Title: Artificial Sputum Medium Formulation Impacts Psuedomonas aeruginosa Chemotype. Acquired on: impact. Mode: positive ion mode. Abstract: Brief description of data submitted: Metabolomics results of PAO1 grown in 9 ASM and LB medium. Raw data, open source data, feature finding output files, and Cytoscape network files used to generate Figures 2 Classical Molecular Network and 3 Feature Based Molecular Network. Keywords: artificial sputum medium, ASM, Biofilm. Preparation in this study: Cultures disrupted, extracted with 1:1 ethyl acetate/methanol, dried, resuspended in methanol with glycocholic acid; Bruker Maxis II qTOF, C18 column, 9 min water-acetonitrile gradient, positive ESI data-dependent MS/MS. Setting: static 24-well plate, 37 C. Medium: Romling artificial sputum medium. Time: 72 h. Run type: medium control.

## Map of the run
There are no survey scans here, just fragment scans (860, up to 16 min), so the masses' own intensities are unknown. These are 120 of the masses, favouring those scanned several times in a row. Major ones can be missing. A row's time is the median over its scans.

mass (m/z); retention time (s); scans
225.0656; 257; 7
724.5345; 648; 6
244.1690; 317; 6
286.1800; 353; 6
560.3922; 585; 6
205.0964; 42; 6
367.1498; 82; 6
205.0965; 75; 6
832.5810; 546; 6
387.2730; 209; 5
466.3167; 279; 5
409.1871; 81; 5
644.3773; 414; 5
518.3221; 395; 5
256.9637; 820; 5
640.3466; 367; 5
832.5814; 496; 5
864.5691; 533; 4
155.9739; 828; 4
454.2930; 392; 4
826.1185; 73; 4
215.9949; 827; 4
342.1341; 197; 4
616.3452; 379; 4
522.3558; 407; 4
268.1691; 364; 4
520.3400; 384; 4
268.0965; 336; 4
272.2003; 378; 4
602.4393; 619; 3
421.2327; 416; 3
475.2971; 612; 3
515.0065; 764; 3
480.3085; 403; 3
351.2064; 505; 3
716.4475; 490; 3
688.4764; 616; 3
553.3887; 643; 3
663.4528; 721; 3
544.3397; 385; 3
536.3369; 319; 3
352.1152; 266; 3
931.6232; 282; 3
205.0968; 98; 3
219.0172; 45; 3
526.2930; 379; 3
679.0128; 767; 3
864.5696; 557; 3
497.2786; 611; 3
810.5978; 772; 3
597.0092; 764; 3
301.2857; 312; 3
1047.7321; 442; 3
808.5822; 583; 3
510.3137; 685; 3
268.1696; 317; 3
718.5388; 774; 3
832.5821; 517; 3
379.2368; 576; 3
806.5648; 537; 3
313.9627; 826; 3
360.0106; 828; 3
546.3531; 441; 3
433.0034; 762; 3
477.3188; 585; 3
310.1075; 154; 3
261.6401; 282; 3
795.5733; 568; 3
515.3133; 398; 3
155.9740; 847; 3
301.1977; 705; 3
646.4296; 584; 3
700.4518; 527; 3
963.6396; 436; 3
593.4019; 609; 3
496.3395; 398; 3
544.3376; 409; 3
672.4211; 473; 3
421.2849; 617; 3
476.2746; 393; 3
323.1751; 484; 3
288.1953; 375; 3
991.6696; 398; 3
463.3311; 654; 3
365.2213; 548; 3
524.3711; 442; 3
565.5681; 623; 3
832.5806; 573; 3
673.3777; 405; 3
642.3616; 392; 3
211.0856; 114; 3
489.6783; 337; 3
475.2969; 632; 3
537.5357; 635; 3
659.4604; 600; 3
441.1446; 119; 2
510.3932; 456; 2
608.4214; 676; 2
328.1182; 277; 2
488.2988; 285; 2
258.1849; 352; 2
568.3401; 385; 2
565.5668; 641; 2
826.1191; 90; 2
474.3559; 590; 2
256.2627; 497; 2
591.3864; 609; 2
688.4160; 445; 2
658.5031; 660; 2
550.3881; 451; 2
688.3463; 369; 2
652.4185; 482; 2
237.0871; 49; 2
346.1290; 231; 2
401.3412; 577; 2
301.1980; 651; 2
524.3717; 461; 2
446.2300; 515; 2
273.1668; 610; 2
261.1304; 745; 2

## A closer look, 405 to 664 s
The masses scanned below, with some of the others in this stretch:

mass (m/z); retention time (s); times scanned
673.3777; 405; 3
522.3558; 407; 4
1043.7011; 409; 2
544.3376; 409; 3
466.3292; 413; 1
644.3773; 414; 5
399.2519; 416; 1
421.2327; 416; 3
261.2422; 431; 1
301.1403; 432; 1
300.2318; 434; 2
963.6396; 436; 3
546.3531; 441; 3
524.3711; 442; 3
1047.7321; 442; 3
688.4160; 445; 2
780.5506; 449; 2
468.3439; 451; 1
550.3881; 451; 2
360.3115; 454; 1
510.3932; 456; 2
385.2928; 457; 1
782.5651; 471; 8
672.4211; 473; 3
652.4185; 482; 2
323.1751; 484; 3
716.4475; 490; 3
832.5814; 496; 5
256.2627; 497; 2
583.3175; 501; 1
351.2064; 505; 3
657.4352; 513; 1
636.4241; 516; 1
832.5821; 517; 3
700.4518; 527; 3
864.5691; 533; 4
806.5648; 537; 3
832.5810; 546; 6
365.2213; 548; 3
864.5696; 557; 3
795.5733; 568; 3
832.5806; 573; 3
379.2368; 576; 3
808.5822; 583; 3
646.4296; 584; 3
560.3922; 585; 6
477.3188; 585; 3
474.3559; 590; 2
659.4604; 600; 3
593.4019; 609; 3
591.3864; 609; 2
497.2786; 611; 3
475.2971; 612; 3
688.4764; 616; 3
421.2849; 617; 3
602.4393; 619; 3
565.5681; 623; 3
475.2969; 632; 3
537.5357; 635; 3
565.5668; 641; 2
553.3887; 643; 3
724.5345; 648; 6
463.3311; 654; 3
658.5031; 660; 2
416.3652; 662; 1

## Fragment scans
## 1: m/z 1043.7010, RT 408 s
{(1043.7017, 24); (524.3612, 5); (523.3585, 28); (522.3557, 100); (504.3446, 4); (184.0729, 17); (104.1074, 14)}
Ion formula C52H105N2O14P2+; adduct and structure open. Much of the strong signal is not assigned to this ion.

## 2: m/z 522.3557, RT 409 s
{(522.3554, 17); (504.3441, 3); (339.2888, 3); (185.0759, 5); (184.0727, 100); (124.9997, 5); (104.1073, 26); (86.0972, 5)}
lysophosphatidylcholine; LPC 18:1; C26H52NO7P; [M+H]+.
Fragment ions: 522.3554 precursor | 184.0727 C5H15NO4P+ | 124.9997 C2H6O4P+ | 104.1073 C5H14NO+ | 86.0972 C5H12N+

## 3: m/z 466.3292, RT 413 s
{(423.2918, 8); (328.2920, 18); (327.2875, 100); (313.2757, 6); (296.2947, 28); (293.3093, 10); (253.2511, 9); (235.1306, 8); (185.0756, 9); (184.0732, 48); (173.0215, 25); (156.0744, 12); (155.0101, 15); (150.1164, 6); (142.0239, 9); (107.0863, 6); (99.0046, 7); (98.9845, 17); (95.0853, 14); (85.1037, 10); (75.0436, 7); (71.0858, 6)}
Likely the lipid LPE O-18:1 (C23H48NO6P, [M+H]+).
Fragment ions: 327.2875 C20H39O3+ | 296.2947 C19H38NO+ | 253.2511 C17H33O+ | 184.0732 C5H15NO4P+ | 173.0215 C3H10O6P+ | 155.0101 C3H8O5P+ | 107.0863 C8H11+ | 98.9845 H4O4P+ | 95.0853 C7H11+ | 75.0436 C3H7O2+ | 71.0858 C5H11+

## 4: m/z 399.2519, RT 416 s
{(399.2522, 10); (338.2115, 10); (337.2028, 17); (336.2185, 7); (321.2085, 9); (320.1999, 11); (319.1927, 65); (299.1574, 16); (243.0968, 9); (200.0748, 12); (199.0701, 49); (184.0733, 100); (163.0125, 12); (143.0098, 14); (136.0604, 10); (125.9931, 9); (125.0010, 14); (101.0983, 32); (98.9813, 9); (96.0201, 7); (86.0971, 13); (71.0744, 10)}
Fragments with one fitting formula: 86.0971 C5H12N+.

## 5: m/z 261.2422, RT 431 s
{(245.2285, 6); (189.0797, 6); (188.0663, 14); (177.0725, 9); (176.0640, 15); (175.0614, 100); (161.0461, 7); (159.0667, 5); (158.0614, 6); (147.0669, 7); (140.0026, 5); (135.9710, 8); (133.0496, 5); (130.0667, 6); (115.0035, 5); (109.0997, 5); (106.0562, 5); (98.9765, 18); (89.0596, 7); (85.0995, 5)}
Fragments with one fitting formula: 89.0596 C4H9O2+.

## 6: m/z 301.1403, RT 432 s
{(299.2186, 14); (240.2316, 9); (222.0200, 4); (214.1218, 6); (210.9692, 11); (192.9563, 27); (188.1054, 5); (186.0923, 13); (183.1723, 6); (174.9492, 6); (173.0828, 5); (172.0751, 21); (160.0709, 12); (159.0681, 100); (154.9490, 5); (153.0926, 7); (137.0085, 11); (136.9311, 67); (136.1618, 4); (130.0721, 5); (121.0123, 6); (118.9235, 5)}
Ion formula probably C16H22NaO4+. Another ion of the same compound would help confirm this.

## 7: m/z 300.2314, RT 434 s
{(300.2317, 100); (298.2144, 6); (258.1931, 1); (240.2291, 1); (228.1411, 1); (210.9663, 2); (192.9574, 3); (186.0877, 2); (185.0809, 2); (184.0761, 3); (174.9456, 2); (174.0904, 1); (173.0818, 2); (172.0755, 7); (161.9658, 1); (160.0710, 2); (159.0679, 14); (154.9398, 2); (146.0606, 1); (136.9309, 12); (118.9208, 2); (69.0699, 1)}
Ion C20H30NO+, likely [M+H]+ of C20H29NO; structure open.

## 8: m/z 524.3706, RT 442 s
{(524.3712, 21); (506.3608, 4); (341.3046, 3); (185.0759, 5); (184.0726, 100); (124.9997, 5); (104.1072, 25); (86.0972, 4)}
Level 3: LPC 18:0 | C26H54NO7P | [M+H]+. The spectrum gives chain length, not branching or attachment site.
Fragment ions: 524.3712 precursor | 184.0726 C5H15NO4P+ | 124.9997 C2H6O4P+ | 104.1072 C5H14NO+

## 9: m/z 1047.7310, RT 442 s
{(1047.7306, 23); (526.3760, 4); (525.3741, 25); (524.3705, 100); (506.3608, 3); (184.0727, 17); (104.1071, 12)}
Elutes with scan 8, and together they fit one molecule, C26H54NO7P, as [M+H]+ there and [2M+H]+ here. The ion is then C52H109N2O14P2+.

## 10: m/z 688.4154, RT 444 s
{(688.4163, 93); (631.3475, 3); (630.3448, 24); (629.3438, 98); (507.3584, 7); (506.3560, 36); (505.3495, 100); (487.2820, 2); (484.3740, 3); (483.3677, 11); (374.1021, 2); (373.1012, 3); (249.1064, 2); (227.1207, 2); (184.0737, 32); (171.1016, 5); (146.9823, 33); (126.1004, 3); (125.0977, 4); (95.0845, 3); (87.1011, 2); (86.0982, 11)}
Tentatively the lipid PC 25:1;O2 (C33H64NO10P, [M+Na]+).
Fragment ions: 688.4163 precursor | 629.3438 C30H55NaO10P+ (loss of C3H9N) | 506.3560 C24H54NNaO6P+ | 171.1016 C9H15O3+ | 146.9823 C2H5NaO4P+

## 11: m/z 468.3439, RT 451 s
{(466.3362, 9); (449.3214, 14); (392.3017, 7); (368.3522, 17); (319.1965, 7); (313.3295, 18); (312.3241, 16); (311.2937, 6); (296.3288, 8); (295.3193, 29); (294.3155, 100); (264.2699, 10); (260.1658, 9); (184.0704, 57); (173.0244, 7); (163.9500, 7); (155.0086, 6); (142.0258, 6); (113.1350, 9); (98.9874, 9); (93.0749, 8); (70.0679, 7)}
Ion C23H51NO6P+, likely [M+H]+ of C23H50NO6P; structure open.
Fragment ions: 368.3522 C23H46NO2+ | 312.3241 C20H42NO+ | 311.2937 C20H39O2+ | 294.3155 C20H40N+ | 142.0258 C2H9NO4P+

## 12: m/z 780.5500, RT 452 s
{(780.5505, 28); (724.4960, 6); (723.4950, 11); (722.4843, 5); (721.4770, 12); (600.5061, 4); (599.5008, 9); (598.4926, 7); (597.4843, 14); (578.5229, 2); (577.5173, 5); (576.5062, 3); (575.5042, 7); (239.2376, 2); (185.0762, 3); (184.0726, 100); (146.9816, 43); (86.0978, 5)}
Ion formula probably C42H80NNaO8P+. Class: Glycerophospholipids.
Fragment ions: 780.5505 precursor | 723.4950 C39H73NaO8P+ (loss of C3H7N) | 721.4770 C39H71NaO8P+ (loss of C3H9N) | 146.9816 C2H5NaO4P+

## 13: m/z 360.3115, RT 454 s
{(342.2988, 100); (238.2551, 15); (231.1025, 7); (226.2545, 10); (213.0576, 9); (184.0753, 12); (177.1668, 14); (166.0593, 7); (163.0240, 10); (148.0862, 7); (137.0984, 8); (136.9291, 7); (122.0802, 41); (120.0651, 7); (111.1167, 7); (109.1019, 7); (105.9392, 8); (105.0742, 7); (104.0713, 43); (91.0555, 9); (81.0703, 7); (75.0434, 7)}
Ion C20H42NO4+, likely [M+H]+ of C20H41NO4; structure open.
Fragment ions: 342.2988 C20H40NO3+ (loss of H2O) | 226.2545 C15H32N+ | 122.0802 C4H12NO3+ | 120.0651 C4H10NO3+ | 111.1167 C8H15+ | 109.1019 C8H13+ | 104.0713 C4H10NO2+ | 81.0703 C6H9+ | 75.0434 C3H7O2+

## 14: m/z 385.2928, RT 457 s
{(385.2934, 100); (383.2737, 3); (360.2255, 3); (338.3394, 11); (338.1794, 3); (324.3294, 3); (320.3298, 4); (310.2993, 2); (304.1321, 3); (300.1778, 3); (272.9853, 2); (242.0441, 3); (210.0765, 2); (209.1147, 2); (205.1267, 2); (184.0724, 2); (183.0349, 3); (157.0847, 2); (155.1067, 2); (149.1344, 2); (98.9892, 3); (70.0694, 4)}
Ion formula probably C22H41O5+. This scan alone may not settle the call.

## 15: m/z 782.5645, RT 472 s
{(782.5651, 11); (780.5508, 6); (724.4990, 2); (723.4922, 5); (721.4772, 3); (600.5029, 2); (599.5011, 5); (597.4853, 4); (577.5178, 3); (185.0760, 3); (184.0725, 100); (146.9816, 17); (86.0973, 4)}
Ion formula probably C44H81NO8P+.
Fragment ions: 782.5651 precursor | 723.4922 C41H72O8P+ (loss of C3H9N) | 599.5011 C39H67O4+ | 184.0725 C5H15NO4P+

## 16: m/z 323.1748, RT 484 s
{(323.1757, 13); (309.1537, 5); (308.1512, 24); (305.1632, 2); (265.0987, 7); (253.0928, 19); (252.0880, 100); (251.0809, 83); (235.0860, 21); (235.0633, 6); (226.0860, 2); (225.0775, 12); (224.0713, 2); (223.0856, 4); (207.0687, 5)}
Tentatively 1-(methylamino)-4-(pentylamino)anthracene-9,10-dione, CCCCCNc1ccc(NC)c2c1C(=O)c1ccccc1C2=O or a related isomer (C20H22N2O2, [M+H]+). Class: Anthracenes.
Possible structures for C20H22N2O2 [M+H]+ (probability): 1-(methylamino)-4-(pentylamino)anthracene-9,10-dione, CCCCCNc1ccc(NC)c2c1C(=O)c1ccccc1C2=O (0.13) | other (0.87)
Fragment ions: 323.1757 precursor | 308.1512 C19H20N2O2+• | 265.0987 C16H13N2O2+ (loss of C4H10) | 252.0880 C15H12N2O2+• | 251.0809 C15H11N2O2+ (loss of C5H12) | 235.0860 C15H11N2O+ (loss of C5H12O) | 225.0775 C14H11NO2+•

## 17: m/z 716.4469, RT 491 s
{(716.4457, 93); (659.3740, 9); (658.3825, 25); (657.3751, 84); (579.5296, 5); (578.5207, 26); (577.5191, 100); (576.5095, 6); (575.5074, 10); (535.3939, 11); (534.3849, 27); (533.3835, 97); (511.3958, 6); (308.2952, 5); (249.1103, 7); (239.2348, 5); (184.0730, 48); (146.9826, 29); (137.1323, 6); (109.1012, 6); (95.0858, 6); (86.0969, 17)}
Ion formula probably C35H68NNaO10P+.
Fragment ions: 716.4457 precursor | 657.3751 C32H59NaO10P+ (loss of C3H9N) | 308.2952 C20H38NO+ | 146.9826 C2H5NaO4P+ | 137.1323 C10H17+ | 109.1012 C8H13+ | 95.0858 C7H11+ | 86.0969 C5H12N+

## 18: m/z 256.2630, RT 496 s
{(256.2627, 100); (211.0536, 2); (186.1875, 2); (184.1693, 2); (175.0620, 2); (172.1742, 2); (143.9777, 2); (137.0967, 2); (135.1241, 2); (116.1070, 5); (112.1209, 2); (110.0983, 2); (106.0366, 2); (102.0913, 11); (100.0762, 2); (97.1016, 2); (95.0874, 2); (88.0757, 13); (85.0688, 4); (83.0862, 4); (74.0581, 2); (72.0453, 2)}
Ion C16H34NO+, likely [M+H]+ of C16H33NO; structure open. Class: Fatty Acyls.
Fragment ions: 256.2627 precursor | 184.1693 C11H22NO+ (loss of C5H12) | 116.1070 C6H14NO+ | 102.0913 C5H12NO+ | 100.0762 C5H10NO+ | 97.1016 C7H13+ | 88.0757 C4H10NO+ | 83.0862 C6H11+ | 72.0453 C3H6NO+

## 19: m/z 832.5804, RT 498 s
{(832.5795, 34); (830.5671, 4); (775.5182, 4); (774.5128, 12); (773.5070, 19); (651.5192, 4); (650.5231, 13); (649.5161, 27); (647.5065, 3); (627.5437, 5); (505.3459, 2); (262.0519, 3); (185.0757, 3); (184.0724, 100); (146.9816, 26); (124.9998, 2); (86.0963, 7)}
Ion formula probably C46H84NNaO8P+. Class: Glycerophospholipids.
Fragment ions: 832.5795 precursor | 774.5128 C43H76NaO8P+• | 773.5070 C43H75NaO8P+ (loss of C3H9N) | 146.9816 C2H5NaO4P+ | 86.0963 C5H12N+

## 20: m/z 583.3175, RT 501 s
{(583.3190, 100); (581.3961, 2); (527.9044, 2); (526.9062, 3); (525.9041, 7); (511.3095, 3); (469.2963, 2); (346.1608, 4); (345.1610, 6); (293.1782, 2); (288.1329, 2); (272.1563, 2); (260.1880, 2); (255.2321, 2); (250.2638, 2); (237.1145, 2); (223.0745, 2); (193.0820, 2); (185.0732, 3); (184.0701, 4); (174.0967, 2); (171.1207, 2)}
No confident match or formula.

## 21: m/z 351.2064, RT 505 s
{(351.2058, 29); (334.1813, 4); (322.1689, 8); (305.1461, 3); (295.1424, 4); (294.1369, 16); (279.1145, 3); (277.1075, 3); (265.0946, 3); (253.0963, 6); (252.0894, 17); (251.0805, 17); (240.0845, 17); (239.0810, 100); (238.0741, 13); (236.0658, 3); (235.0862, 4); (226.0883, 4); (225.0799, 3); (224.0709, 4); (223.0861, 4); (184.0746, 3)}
[M+H]+ of C22H26N2O2; probably 1,4-Bis(butylamino)anthracene-9,10-dione, CCCCNc1ccc(NCCCC)c2c1C(=O)c1ccccc1C2=O or a near isomer. Class: Anthracenes.
Possible structures for C22H26N2O2 [M+H]+ (probability): 1,4-Bis(butylamino)anthracene-9,10-dione, CCCCNc1ccc(NCCCC)c2c1C(=O)c1ccccc1C2=O (0.17) | 1-amino-4-(octylamino)anthracene-9,10-dione, CCCCCCCCNc1ccc(N)c2c1C(=O)c1ccccc1C2=O (0.16) | other (0.67)
Fragment ions: 351.2058 precursor | 334.1813 C22H24NO2+ (loss of NH3) | 294.1369 C18H18N2O2+• | 253.0963 C15H13N2O2+ (loss of C7H14) | 252.0894 C15H12N2O2+• | 251.0805 C15H11N2O2+ | 239.0810 C14H11N2O2+ | 238.0741 C14H10N2O2+• | 235.0862 C15H11N2O+

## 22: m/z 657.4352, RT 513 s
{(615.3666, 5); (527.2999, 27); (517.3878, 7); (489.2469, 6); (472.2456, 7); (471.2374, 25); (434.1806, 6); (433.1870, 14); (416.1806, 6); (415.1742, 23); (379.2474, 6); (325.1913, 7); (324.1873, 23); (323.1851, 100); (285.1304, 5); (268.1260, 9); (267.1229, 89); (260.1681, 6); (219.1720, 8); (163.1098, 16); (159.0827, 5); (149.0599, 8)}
[M+H]+ of C39H60O8; best candidate, uncertain: CC(C)(C)c1cc(CCC(=O)OCC(CO)(CO)COC(=O)CCc2cc(C(C)(C)C)c(O)c(C(C)(C)C)c2)cc(C(C)(C)C)c1O. Class: Benzene and substituted derivatives.
Possible structures for C39H60O8 [M+H]+ (probability): CC(C)(C)c1cc(CCC(=O)OCC(CO)(CO)COC(=O)CCc2cc(C(C)(C)C)c(O)c(C(C)(C)C)c2)cc(C(C)(C)C)c1O (0.63) | CC(C)(C)c1cc(CCC(=O)OCC(C)(COC(=O)CCc2cc(C(C)(C)C)c(O)c(C(C)(C)C)c2)C(O)O)cc(C(C)(C)C)c1O (0.07) | other (0.30)
Fragment ions: 527.2999 C31H43O7+ | 517.3878 C32H53O5+ | 489.2469 C27H37O8+ | 471.2374 C27H35O7+ | 433.1870 C23H29O8+ | 415.1742 C23H27O7+ | 379.2474 C22H35O5+ | 323.1851 C18H27O5+ | 267.1229 C14H19O5+ | 149.0599 C9H9O2+

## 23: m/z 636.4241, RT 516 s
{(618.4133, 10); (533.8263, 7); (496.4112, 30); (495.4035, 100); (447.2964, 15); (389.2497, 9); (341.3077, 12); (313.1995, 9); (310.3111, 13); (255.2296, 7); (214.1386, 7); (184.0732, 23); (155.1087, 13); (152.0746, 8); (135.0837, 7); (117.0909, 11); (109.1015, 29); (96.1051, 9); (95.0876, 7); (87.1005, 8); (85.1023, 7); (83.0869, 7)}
Ion formula probably C32H63NO9P+. Class: Glycerophospholipids.
Fragment ions: 618.4133 C32H61NO8P+ (loss of H2O) | 496.4112 C26H59NO5P+ | 495.4035 C30H55O5+ | 341.3077 C24H39N+• | 313.1995 C17H29O5+ | 310.3111 C20H40NO+ | 184.0732 C5H15NO4P+ | 117.0909 C6H13O2+ | 109.1015 C8H13+ | 85.1023 C6H13+

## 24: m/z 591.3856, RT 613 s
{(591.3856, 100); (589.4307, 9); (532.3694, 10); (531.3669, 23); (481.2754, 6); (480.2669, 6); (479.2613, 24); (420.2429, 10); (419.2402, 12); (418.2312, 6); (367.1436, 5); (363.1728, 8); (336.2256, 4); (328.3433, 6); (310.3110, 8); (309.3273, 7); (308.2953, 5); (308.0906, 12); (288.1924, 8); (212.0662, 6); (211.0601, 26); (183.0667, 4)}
Ion formula probably C32H56NaO8+.

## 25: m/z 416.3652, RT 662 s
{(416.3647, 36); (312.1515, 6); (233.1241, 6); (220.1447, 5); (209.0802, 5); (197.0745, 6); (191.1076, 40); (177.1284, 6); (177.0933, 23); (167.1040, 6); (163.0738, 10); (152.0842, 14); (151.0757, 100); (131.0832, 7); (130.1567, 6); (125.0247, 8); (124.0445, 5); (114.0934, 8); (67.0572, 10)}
Candidate ion formulas, none certain: C24H51NO2P+, score 0.11.

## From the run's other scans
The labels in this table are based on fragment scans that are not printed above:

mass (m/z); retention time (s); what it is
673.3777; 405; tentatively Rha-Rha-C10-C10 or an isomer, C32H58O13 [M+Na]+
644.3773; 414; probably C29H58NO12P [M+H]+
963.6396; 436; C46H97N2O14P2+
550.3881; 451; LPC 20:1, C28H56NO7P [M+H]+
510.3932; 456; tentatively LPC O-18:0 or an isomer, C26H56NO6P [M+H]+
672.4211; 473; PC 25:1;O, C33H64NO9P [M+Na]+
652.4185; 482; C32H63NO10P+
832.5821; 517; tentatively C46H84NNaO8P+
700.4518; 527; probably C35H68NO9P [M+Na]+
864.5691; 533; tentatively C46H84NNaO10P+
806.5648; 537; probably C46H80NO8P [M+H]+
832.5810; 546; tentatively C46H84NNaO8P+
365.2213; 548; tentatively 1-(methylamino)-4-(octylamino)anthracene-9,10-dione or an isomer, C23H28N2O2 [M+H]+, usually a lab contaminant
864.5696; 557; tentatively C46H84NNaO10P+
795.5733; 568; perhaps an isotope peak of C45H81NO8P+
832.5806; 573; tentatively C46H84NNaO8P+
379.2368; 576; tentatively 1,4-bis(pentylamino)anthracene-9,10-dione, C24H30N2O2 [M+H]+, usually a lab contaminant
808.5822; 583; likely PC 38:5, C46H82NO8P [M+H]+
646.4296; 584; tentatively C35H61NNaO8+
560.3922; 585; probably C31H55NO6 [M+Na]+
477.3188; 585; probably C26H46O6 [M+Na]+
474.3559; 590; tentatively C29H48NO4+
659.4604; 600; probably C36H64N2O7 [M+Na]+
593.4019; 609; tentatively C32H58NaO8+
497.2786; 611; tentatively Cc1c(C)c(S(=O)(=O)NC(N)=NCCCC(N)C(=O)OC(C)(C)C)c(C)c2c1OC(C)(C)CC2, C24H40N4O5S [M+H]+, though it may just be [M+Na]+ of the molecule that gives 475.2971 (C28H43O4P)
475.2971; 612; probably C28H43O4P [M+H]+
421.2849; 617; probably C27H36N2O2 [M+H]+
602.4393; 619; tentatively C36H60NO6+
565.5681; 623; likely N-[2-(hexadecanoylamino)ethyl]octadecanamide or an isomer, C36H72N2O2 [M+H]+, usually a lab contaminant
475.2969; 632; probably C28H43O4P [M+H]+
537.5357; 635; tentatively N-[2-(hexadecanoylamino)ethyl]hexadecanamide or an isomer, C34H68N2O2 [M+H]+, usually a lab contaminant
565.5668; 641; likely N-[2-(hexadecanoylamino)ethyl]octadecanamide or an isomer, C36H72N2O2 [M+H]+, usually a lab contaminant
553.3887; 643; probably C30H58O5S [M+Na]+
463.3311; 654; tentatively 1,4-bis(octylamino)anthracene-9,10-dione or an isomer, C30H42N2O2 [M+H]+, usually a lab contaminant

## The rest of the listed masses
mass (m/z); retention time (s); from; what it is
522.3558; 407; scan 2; LPC 18:1, C26H52NO7P [M+H]+
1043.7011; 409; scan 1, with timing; probably [2M+H]+ of the molecule that gives 522.3558 (LPC 18:1)
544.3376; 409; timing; probably [M+Na]+ of the molecule that gives 522.3558 (LPC 18:1)
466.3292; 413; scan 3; likely LPE O-18:1, C23H48NO6P [M+H]+
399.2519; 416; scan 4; unassigned
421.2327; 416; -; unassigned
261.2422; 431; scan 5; unassigned
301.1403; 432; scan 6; tentatively C16H22NaO4+
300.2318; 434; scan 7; probably C20H29NO [M+H]+
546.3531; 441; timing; probably [M+Na]+ of the molecule that gives 524.3711 (LPC 18:0)
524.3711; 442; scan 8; LPC 18:0, C26H54NO7P [M+H]+
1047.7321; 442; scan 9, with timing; probably [2M+H]+ of the molecule that gives 524.3711 (LPC 18:0)
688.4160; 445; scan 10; tentatively PC 25:1;O2, C33H64NO10P [M+Na]+
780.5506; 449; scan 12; tentatively C42H80NNaO8P+
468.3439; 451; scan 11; probably C23H50NO6P [M+H]+
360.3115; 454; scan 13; probably C20H41NO4 [M+H]+
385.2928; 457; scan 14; tentatively C22H41O5+
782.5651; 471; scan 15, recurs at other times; tentatively C44H81NO8P+ (perhaps background, or a peak's tail)
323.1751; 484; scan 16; tentatively 1-(methylamino)-4-(pentylamino)anthracene-9,10-dione or an isomer, C20H22N2O2 [M+H]+
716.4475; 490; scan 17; tentatively C35H68NNaO10P+
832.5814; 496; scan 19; tentatively C46H84NNaO8P+
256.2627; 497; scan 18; probably C16H33NO [M+H]+
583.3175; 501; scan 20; unassigned
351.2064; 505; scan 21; likely 1,4-Bis(butylamino)anthracene-9,10-dione or an isomer, C22H26N2O2 [M+H]+, usually a lab contaminant
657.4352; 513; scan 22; tentatively CC(C)(C)c1cc(CCC(=O)OCC(CO)(CO)COC(=O)CCc2cc(C(C)(C)C)c(O)c(C(C)(C)C)c2)cc(C(C)(C)C)c1O, C39H60O8 [M+H]+, usually a lab contaminant
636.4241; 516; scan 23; tentatively C32H63NO9P+
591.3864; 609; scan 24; tentatively C32H56NaO8+
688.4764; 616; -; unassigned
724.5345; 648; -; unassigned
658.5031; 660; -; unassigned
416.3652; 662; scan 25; unassigned

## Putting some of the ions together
- At 407 s, 3 masses probably come from one molecule, LPC 18:1 (C26H52NO7P): 522.3558 [M+H]+, 544.3376 [M+Na]+ and 1043.7011 [2M+H]+.
- At 442 s, 3 masses probably come from one molecule, LPC 18:0 (C26H54NO7P): 524.3711 [M+H]+, 546.3531 [M+Na]+ and 1047.7321 [2M+H]+.